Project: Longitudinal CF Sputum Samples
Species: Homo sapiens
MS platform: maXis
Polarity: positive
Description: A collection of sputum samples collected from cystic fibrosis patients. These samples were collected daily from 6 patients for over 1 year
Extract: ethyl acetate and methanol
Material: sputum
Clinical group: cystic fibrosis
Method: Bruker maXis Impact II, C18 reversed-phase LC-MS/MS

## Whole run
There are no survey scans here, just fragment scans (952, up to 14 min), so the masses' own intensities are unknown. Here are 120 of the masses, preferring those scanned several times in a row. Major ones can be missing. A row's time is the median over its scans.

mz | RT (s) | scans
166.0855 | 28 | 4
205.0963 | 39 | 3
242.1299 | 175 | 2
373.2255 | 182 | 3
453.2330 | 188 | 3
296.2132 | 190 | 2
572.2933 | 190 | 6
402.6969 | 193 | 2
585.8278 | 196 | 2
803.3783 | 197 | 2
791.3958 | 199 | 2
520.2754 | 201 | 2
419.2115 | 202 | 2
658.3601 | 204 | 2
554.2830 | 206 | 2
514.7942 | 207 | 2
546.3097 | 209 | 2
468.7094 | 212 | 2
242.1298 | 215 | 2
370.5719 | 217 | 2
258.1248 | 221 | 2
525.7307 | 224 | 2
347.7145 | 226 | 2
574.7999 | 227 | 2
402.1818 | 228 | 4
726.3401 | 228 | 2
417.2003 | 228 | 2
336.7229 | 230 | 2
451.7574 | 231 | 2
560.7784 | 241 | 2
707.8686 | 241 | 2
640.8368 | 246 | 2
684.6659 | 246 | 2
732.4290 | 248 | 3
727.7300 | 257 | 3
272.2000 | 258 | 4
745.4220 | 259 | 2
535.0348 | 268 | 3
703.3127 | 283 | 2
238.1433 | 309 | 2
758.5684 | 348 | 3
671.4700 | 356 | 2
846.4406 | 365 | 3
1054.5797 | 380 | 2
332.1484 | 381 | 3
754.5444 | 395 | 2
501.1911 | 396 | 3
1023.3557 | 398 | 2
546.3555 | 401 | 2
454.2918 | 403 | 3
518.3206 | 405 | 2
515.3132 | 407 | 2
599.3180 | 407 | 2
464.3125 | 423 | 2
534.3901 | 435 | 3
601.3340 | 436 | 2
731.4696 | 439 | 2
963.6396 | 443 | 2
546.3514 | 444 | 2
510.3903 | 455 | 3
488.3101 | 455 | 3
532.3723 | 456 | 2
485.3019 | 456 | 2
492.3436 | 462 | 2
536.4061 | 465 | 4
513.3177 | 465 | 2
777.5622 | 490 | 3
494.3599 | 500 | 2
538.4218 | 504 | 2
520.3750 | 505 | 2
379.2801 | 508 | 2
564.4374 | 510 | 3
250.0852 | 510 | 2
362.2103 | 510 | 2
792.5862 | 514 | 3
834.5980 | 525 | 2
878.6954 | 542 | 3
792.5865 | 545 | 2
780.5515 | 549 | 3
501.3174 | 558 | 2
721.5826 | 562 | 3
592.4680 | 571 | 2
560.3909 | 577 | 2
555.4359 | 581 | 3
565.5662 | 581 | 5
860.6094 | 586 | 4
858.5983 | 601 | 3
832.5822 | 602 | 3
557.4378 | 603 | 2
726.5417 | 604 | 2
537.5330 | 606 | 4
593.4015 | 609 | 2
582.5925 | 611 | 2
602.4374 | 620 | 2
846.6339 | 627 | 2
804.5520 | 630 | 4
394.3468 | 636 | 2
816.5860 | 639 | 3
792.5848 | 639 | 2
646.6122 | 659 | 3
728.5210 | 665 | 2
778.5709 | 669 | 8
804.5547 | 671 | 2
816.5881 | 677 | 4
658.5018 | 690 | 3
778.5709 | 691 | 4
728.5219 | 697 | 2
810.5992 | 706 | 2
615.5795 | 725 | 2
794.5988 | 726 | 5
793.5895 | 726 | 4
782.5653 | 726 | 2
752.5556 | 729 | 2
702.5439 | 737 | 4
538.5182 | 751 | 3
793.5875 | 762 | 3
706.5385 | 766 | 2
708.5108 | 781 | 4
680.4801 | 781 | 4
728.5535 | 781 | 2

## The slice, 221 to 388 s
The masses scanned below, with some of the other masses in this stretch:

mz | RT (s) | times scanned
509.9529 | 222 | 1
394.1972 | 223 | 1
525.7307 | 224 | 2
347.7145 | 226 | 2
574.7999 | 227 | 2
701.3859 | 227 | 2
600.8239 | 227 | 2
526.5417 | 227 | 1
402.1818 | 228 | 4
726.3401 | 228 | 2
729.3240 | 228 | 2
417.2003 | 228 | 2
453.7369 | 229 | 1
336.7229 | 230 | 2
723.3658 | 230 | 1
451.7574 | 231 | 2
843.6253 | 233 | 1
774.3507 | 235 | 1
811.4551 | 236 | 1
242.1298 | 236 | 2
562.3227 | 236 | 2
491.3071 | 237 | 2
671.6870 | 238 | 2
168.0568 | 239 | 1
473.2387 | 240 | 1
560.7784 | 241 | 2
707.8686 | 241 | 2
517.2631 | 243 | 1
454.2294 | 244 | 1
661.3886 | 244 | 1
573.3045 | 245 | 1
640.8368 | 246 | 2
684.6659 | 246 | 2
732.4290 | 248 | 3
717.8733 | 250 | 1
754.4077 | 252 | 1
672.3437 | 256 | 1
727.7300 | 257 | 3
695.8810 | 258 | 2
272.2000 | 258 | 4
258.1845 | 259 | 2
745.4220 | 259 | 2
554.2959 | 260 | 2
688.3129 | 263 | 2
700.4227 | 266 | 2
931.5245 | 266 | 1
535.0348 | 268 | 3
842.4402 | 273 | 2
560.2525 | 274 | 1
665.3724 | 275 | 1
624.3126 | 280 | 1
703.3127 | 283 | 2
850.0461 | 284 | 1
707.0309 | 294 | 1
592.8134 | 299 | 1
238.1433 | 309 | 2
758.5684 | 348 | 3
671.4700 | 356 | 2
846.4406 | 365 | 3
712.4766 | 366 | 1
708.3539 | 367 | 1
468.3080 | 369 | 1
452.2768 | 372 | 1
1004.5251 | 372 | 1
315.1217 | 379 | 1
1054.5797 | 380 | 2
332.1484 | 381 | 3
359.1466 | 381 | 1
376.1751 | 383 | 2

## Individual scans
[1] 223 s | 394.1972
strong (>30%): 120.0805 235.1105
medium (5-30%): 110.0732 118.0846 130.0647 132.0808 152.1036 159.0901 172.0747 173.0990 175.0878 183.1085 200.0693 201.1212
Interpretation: C19H28N3O6+; most likely C19H27N3O6 as [M+H]+. No structure assigned. A better scan would help confirm this. (p = 0.75).
Peaks:
  m/z 118.0846 C5H12NO2+
  m/z 120.0805 C8H10N+
  m/z 130.0647 C9H8N+
  m/z 159.0901 C10H11N2+
  m/z 172.0747 C11H10NO+
  m/z 200.0693 C12H10NO2+
  m/z 201.1212 C9H17N2O3+
  m/z 235.1105 C17H15O+
Candidates for C19H27N3O6 [M+H]+, with the chance of each:
  11% Asp-Leu-Phe, CC(C)CC(NC(=O)C(N)CC(=O)O)C(=O)NC(Cc1ccccc1)C(=O)O
  5% Asp-Ile-Phe, CCC(C)C(NC(=O)C(N)CC(=O)O)C(=O)NC(Cc1ccccc1)C(=O)O
  3% Glu-Val-Phe, CC(C)C(NC(=O)C(N)CCC(=O)O)C(=O)NC(Cc1ccccc1)C(=O)O
  81% none of these

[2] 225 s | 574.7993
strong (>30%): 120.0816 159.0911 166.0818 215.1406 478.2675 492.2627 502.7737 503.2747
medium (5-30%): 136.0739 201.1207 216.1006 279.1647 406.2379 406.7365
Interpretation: Low-mass fragments fit 159.0911 C10H11N2+.

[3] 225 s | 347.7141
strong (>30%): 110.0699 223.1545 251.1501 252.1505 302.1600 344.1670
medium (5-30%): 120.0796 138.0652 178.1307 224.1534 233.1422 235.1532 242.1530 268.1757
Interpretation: Low-mass fragments fit 138.0652 C6H8N3O+, 120.0796 C8H10N+, 110.0699 C5H8N3+.

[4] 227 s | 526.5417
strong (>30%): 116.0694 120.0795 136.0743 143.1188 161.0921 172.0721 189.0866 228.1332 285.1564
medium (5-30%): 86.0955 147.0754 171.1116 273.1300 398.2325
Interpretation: Low-mass fragments fit 171.1116 C8H15N2O2+, 147.0754 C5H11N2O3+, 120.0795 C8H10N+, 116.0694 C5H10NO2+, 86.0955 C5H12N+.

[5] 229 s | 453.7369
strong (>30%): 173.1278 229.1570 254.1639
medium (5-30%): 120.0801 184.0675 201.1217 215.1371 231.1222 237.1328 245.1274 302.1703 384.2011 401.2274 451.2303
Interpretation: Low-mass fragments fit 120.0801 C8H10N+.

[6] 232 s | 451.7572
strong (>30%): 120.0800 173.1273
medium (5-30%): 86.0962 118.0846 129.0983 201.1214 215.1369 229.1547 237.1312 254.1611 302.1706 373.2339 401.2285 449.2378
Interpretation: Low-mass fragments fit 173.1273 C8H17N2O2+, 120.0800 C8H10N+, 86.0962 C5H12N+.

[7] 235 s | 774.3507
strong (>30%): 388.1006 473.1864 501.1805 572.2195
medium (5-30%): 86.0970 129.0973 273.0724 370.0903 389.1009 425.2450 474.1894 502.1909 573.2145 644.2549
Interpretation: No annotation.

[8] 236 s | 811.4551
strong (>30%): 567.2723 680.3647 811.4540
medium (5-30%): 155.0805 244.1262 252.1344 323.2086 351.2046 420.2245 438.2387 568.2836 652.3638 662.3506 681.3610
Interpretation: Low-mass fragments fit 155.0805 C7H11N2O2+.

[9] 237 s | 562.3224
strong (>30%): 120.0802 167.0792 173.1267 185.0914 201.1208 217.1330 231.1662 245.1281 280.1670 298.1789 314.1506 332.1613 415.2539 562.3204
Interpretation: C28H44N5O7+; most likely C28H43N5O7 as [M+H]+. No structure assigned. (p = 0.99). Likely class: Polypeptides.
Peaks:
  m/z 120.0802 C8H10N+
  m/z 167.0792 C6H9N5O+•
  m/z 173.1267 C8H17N2O2+
  m/z 185.0914 C8H13N2O3+
  m/z 280.1670 C19H22NO+
  m/z 298.1789 C19H24NO2+
  m/z 562.3204 C28H44N5O7+ (precursor)
Candidates for C28H43N5O7 [M+H]+, with the chance of each:
  7% CCC(C)C(NC(=O)C(CO)NC(=O)C1CCCN1C(=O)C(N)Cc1ccccc1)C(=O)NC(C(=O)O)C(C)C (in silico)
  5% CC(C)CC(NC(=O)C(CO)NC(=O)C1CCCN1C(=O)C(N)Cc1ccccc1)C(=O)NC(C(=O)O)C(C)C (in silico)
  88% none of these

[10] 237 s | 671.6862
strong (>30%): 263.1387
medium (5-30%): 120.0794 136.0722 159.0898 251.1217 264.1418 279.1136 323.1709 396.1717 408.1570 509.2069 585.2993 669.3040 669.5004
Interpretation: Low-mass fragments fit 120.0794 C8H10N+.

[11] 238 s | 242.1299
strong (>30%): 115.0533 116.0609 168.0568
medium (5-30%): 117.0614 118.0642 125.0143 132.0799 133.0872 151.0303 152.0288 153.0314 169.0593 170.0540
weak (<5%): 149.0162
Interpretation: C13H20ClNO, seen as [M+H]+; assigned to threo-Dihydrobupropion, CC(NC(C)(C)C)C(O)c1cccc(Cl)c1. (p = 0.96). Likely class: Benzene and substituted derivatives.
Peaks:
  m/z 115.0533 C9H7+
  m/z 116.0609 C9H8+•
  m/z 125.0143 C7H6Cl+ chlorobenzyl
  m/z 132.0799 C9H10N+
  m/z 168.0568 C9H11ClN+ (C4H10O lost)
Candidates for C13H20ClNO [M+H]+, with the chance of each:
  96% threo-Dihydrobupropion, CC(NC(C)(C)C)C(O)c1cccc(Cl)c1
  4% none of these

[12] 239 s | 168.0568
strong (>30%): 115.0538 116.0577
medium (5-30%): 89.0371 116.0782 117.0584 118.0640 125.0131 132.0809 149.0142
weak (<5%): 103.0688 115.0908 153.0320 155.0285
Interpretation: Ion formula probably C9H11ClN+. A better scan would help confirm this. Much of the strong signal is not assigned to this ion.

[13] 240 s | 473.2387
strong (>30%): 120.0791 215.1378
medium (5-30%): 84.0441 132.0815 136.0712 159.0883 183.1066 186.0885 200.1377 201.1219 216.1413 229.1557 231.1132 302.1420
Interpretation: C24H33N4O6+; most likely C24H32N4O6 as [M+H]+. No structure assigned. (p = 0.85).
Peaks:
  m/z 84.0441 C4H6NO+
  m/z 120.0791 C8H10N+
  m/z 136.0712 C3H10N3O3+
  m/z 183.1066 C4H15N4O4+
  m/z 186.0885 C10H10N4+•
  m/z 200.1377 C9H18N3O2+
  m/z 201.1219 C9H17N2O3+
  m/z 215.1378 C10H19N2O3+
  m/z 229.1557 C14H19N3+•
Candidates, with the chance of each:
  17% CC(C)C(NC(=O)C1CCCN1C(=O)C(Cc1ccccc1)NC(=O)C1CCC(=O)N1)C(=O)O as [M+H]+ (in silico)
  3% CC(C)C(NC(=O)C1CCCN1C(=O)C(Cc1ccccc1)NC(=O)C(N)CCC(=O)O)C(=O)O as [M+H-H2O]+ (in silico)
  80% none of these

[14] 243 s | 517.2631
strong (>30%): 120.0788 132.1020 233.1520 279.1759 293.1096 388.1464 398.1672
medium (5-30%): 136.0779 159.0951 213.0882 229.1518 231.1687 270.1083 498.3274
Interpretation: Not annotated.

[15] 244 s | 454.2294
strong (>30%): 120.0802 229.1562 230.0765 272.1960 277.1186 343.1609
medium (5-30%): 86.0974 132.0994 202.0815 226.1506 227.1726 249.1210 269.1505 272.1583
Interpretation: Low-mass fragments fit 120.0802 C8H10N+.

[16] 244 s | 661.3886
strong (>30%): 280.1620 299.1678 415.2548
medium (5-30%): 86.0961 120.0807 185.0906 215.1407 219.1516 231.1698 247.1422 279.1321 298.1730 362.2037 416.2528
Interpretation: C33H53N6O8+; most likely C33H52N6O8 as [M+H]+. No structure assigned. A better scan would help confirm this. (p = 0.71).
Peaks:
  m/z 86.0961 C5H12N+
  m/z 120.0807 C8H10N+
  m/z 185.0906 C8H13N2O3+
  m/z 215.1407 C15H19O+
  m/z 247.1422 C14H19N2O2+
  m/z 298.1730 C14H24N3O4+
  m/z 299.1678 C12H27O8+

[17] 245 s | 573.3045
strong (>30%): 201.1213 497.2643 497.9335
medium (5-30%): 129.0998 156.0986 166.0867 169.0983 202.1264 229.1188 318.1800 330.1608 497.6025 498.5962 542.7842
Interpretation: Ion formula probably C33H41N4O5+. This spectrum alone may not be enough to confirm it.

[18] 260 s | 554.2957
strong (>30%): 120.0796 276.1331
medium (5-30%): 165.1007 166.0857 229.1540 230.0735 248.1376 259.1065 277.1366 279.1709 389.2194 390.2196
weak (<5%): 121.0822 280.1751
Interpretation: C29H40N5O6+; most likely C29H39N5O6 as [M+H]+. No structure assigned. (p = 0.99).
Peaks:
  m/z 120.0796 C8H10N+
  m/z 165.1007 C9H13N2O+
  m/z 166.0857 C9H12NO2+
  m/z 248.1376 C13H18N3O2+
  m/z 259.1065 C14H15N2O3+
  m/z 276.1331 C14H18N3O3+
  m/z 279.1709 C18H21N3+•
  m/z 389.2194 C25H29N2O2+
Candidates for C29H39N5O6 [M+H]+, with the chance of each:
  15% CC(C)CC(NC(=O)C(CCC(N)=O)NC(=O)C(N)Cc1ccccc1)C(=O)NC(Cc1ccccc1)C(=O)O (in silico)
  6% CCC(C)C(NC(=O)C(CCC(N)=O)NC(=O)C(N)Cc1ccccc1)C(=O)NC(Cc1ccccc1)C(=O)O (in silico)
  79% none of these

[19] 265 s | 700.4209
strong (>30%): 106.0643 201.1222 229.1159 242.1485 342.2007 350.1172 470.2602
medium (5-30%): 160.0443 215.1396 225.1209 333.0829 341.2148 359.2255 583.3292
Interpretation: Ion formula C32H58N7O10+; adduct and structure open. (p = 0.96). Likely class: Carboxylic acids and derivatives.
Peaks:
  m/z 106.0643 C7H8N+
  m/z 201.1222 C9H17N2O3+
  m/z 215.1396 C13H17N3+•
  m/z 225.1209 C11H17N2O3+
  m/z 229.1159 C10H17N2O4+
  m/z 242.1485 C11H20N3O3+
  m/z 359.2255 C16H31N4O5+
  m/z 470.2602 C23H38N2O8+•
  m/z 583.3292 C28H47N4O9+

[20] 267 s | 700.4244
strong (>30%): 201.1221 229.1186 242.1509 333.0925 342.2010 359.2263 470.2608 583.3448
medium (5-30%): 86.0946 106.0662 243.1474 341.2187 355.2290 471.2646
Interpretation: Ion formula C32H58N7O10+; adduct and structure open. (p = 0.96). Likely class: Carboxylic acids and derivatives.
Peaks:
  m/z 201.1221 C9H17N2O3+
  m/z 229.1186 C11H13N6+
  m/z 242.1509 C14H18N4+•
  m/z 243.1474 C15H19N2O+
  m/z 333.0925 C13H13N6O5+
  m/z 359.2263 C16H31N4O5+
  m/z 470.2608 C23H38N2O8+•

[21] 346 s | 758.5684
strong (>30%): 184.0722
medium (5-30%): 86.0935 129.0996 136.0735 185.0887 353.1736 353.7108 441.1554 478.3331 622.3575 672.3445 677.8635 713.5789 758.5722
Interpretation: PC 34:2, C42H80NO8P, [M+H]+; phosphatidylcholine by its class-specific fragments.
Peaks:
  m/z 353.1736 C22H25O4+
  m/z 758.5722 C42H81NO8P+ (precursor)

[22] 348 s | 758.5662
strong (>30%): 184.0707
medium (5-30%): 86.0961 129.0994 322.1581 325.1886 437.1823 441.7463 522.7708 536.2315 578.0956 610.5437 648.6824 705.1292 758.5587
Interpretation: Lipid: PC 34:2 (C42H80NO8P, [M+H]+).
Peaks:
  m/z 86.0961 C5H12N+
  m/z 758.5587 C42H81NO8P+ (precursor)

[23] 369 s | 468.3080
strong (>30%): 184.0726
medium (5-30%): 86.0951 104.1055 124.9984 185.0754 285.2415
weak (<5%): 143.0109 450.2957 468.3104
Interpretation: lysophosphatidylcholine; LPC 14:0; C22H46NO7P; [M+H]+.
Peaks:
  m/z 86.0951 C5H12N+
  m/z 104.1055 C5H14NO+
  m/z 124.9984 C2H6O4P+
  m/z 285.2415 C17H33O3+
  m/z 468.3104 C22H47NO7P+ (precursor)

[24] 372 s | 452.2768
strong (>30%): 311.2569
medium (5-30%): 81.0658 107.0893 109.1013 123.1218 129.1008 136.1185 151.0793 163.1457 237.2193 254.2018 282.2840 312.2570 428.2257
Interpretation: Lipid: LPE 16:1 (C21H42NO7P, [M+H]+). The chain is known only by its carbons and double bonds.
Peaks:
  m/z 109.1013 C8H13+
  m/z 237.2193 C16H29O+
  m/z 311.2569 C19H35O3+

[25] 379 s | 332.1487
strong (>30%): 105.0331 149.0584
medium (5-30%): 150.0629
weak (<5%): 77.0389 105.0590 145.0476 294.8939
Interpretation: C18H18O5, seen as [M+NH4]+; assigned to Diethylene glycol dibenzoate, O=C(OCCOCCOC(=O)c1ccccc1)c1ccccc1. (p = 0.96). Likely class: Benzene and substituted derivatives.
Peaks:
  m/z 105.0331 C7H5O+ benzoyl
  m/z 149.0584 C9H9O2+ (*CCOC(=O)c1ccccc1)
Candidates for C18H18O5 [M+NH4]+, with the chance of each:
  96% Diethylene glycol dibenzoate, O=C(OCCOCCOC(=O)c1ccccc1)c1ccccc1
  4% none of these

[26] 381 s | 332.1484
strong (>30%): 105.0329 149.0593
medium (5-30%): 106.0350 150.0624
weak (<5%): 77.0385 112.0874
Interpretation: C18H18O5, seen as [M+NH4]+; assigned to Diethylene glycol dibenzoate, O=C(OCCOCCOC(=O)c1ccccc1)c1ccccc1. (p = 0.95).
Peaks:
  m/z 105.0329 C7H5O+ benzoyl
  m/z 149.0593 C9H9O2+ (*CCOC(=O)c1ccccc1)
Candidates for C18H18O5 [M+NH4]+, with the chance of each:
  95% Diethylene glycol dibenzoate, O=C(OCCOCCOC(=O)c1ccccc1)c1ccccc1
  5% none of these

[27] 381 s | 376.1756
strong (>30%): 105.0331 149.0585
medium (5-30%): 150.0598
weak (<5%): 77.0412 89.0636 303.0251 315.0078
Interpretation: C20H22O6, seen as [M+NH4]+; assigned to Triethylene glycol dibenzoate, O=C(OCCOCCOCCOC(=O)c1ccccc1)c1ccccc1. (p = 0.97). Likely class: Benzene and substituted derivatives.
Peaks:
  m/z 105.0331 C7H5O+ benzoyl
  m/z 149.0585 C9H9O2+ (*CCOC(=O)c1ccccc1)
Candidates for C20H22O6 [M+NH4]+, with the chance of each:
  97% Triethylene glycol dibenzoate, O=C(OCCOCCOCCOC(=O)c1ccccc1)c1ccccc1
  3% none of these

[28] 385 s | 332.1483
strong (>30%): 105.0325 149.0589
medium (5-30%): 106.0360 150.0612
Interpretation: C18H18O5, seen as [M+NH4]+; assigned to Diethylene glycol dibenzoate, O=C(OCCOCCOC(=O)c1ccccc1)c1ccccc1. (p = 0.97). Likely class: Benzene and substituted derivatives.
Peaks:
  m/z 105.0325 C7H5O+ benzoyl
  m/z 149.0589 C9H9O2+ (*CCOC(=O)c1ccccc1)
Candidates for C18H18O5 [M+NH4]+, with the chance of each:
  97% Diethylene glycol dibenzoate, O=C(OCCOCCOC(=O)c1ccccc1)c1ccccc1
  3% none of these

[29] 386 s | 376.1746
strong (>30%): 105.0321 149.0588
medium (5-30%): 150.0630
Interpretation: C20H22O6, seen as [M+NH4]+; assigned to Triethylene glycol dibenzoate, O=C(OCCOCCOCCOC(=O)c1ccccc1)c1ccccc1. (p = 0.97). Likely class: Benzene and substituted derivatives.
Peaks:
  m/z 105.0321 C7H5O+ benzoyl
  m/z 149.0588 C9H9O2+ (*CCOC(=O)c1ccccc1)
Candidates for C20H22O6 [M+NH4]+, with the chance of each:
  97% Triethylene glycol dibenzoate, O=C(OCCOCCOCCOC(=O)c1ccccc1)c1ccccc1
  3% none of these

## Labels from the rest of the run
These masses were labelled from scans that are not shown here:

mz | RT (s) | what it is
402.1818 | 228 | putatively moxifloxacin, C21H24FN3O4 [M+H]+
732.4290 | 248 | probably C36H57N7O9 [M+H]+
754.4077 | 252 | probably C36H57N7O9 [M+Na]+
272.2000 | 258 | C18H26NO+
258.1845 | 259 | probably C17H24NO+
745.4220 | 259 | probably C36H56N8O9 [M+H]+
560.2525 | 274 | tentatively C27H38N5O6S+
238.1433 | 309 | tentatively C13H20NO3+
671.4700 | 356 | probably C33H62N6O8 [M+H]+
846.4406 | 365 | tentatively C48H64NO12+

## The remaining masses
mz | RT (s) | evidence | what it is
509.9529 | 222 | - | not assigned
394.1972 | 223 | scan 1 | probably C19H27N3O6 [M+H]+
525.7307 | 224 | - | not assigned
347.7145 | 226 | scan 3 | not assigned
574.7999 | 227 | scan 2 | not assigned
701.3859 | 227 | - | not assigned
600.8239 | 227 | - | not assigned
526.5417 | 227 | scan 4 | not assigned
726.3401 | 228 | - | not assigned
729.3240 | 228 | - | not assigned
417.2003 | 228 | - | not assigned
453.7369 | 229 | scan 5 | not assigned
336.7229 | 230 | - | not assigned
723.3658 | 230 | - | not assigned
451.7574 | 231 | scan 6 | not assigned
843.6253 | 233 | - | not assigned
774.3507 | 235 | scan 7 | not assigned
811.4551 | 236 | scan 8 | not assigned
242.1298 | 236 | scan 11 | threo-Dihydrobupropion, C13H20ClNO [M+H]+
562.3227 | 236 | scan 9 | probably C28H43N5O7 [M+H]+
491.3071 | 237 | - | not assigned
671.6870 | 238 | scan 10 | not assigned
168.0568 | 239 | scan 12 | tentatively C9H11ClN+ (the spectrum may be mixed)
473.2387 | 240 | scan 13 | probably C24H32N4O6 [M+H]+
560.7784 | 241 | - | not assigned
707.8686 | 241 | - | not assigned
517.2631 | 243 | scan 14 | not assigned
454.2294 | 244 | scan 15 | not assigned
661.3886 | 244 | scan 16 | probably C33H52N6O8 [M+H]+
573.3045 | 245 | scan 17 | tentatively C33H41N4O5+
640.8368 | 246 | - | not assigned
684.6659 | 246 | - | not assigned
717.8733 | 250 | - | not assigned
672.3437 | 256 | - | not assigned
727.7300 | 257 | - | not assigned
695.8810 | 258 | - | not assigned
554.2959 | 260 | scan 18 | probably C29H39N5O6 [M+H]+
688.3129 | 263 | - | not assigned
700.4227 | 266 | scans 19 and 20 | C32H58N7O10+
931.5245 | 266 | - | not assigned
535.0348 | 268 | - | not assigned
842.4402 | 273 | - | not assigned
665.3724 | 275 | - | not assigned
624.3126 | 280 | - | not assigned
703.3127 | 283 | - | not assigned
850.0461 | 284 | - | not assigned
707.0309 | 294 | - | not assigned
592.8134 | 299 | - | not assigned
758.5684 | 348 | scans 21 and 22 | PC 34:2, C42H80NO8P [M+H]+
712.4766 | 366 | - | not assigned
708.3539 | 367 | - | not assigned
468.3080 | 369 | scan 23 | LPC 14:0, C22H46NO7P [M+H]+
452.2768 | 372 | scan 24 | LPE 16:1, C21H42NO7P [M+H]+
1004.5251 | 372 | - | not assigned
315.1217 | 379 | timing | probably [M+H]+ of the molecule that gives 332.1484 (Diethylene glycol dibenzoate), usually a lab contaminant
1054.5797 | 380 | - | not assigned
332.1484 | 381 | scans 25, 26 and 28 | Diethylene glycol dibenzoate, C18H18O5 [M+NH4]+, usually a lab contaminant
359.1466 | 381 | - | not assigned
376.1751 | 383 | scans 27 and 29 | Triethylene glycol dibenzoate, C20H22O6 [M+NH4]+, usually a lab contaminant

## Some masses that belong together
- At 381 s, 2 masses probably come from one molecule, Diethylene glycol dibenzoate (C18H18O5), usually a lab contaminant: 332.1484 [M+NH4]+ and 315.1217 [M+H]+.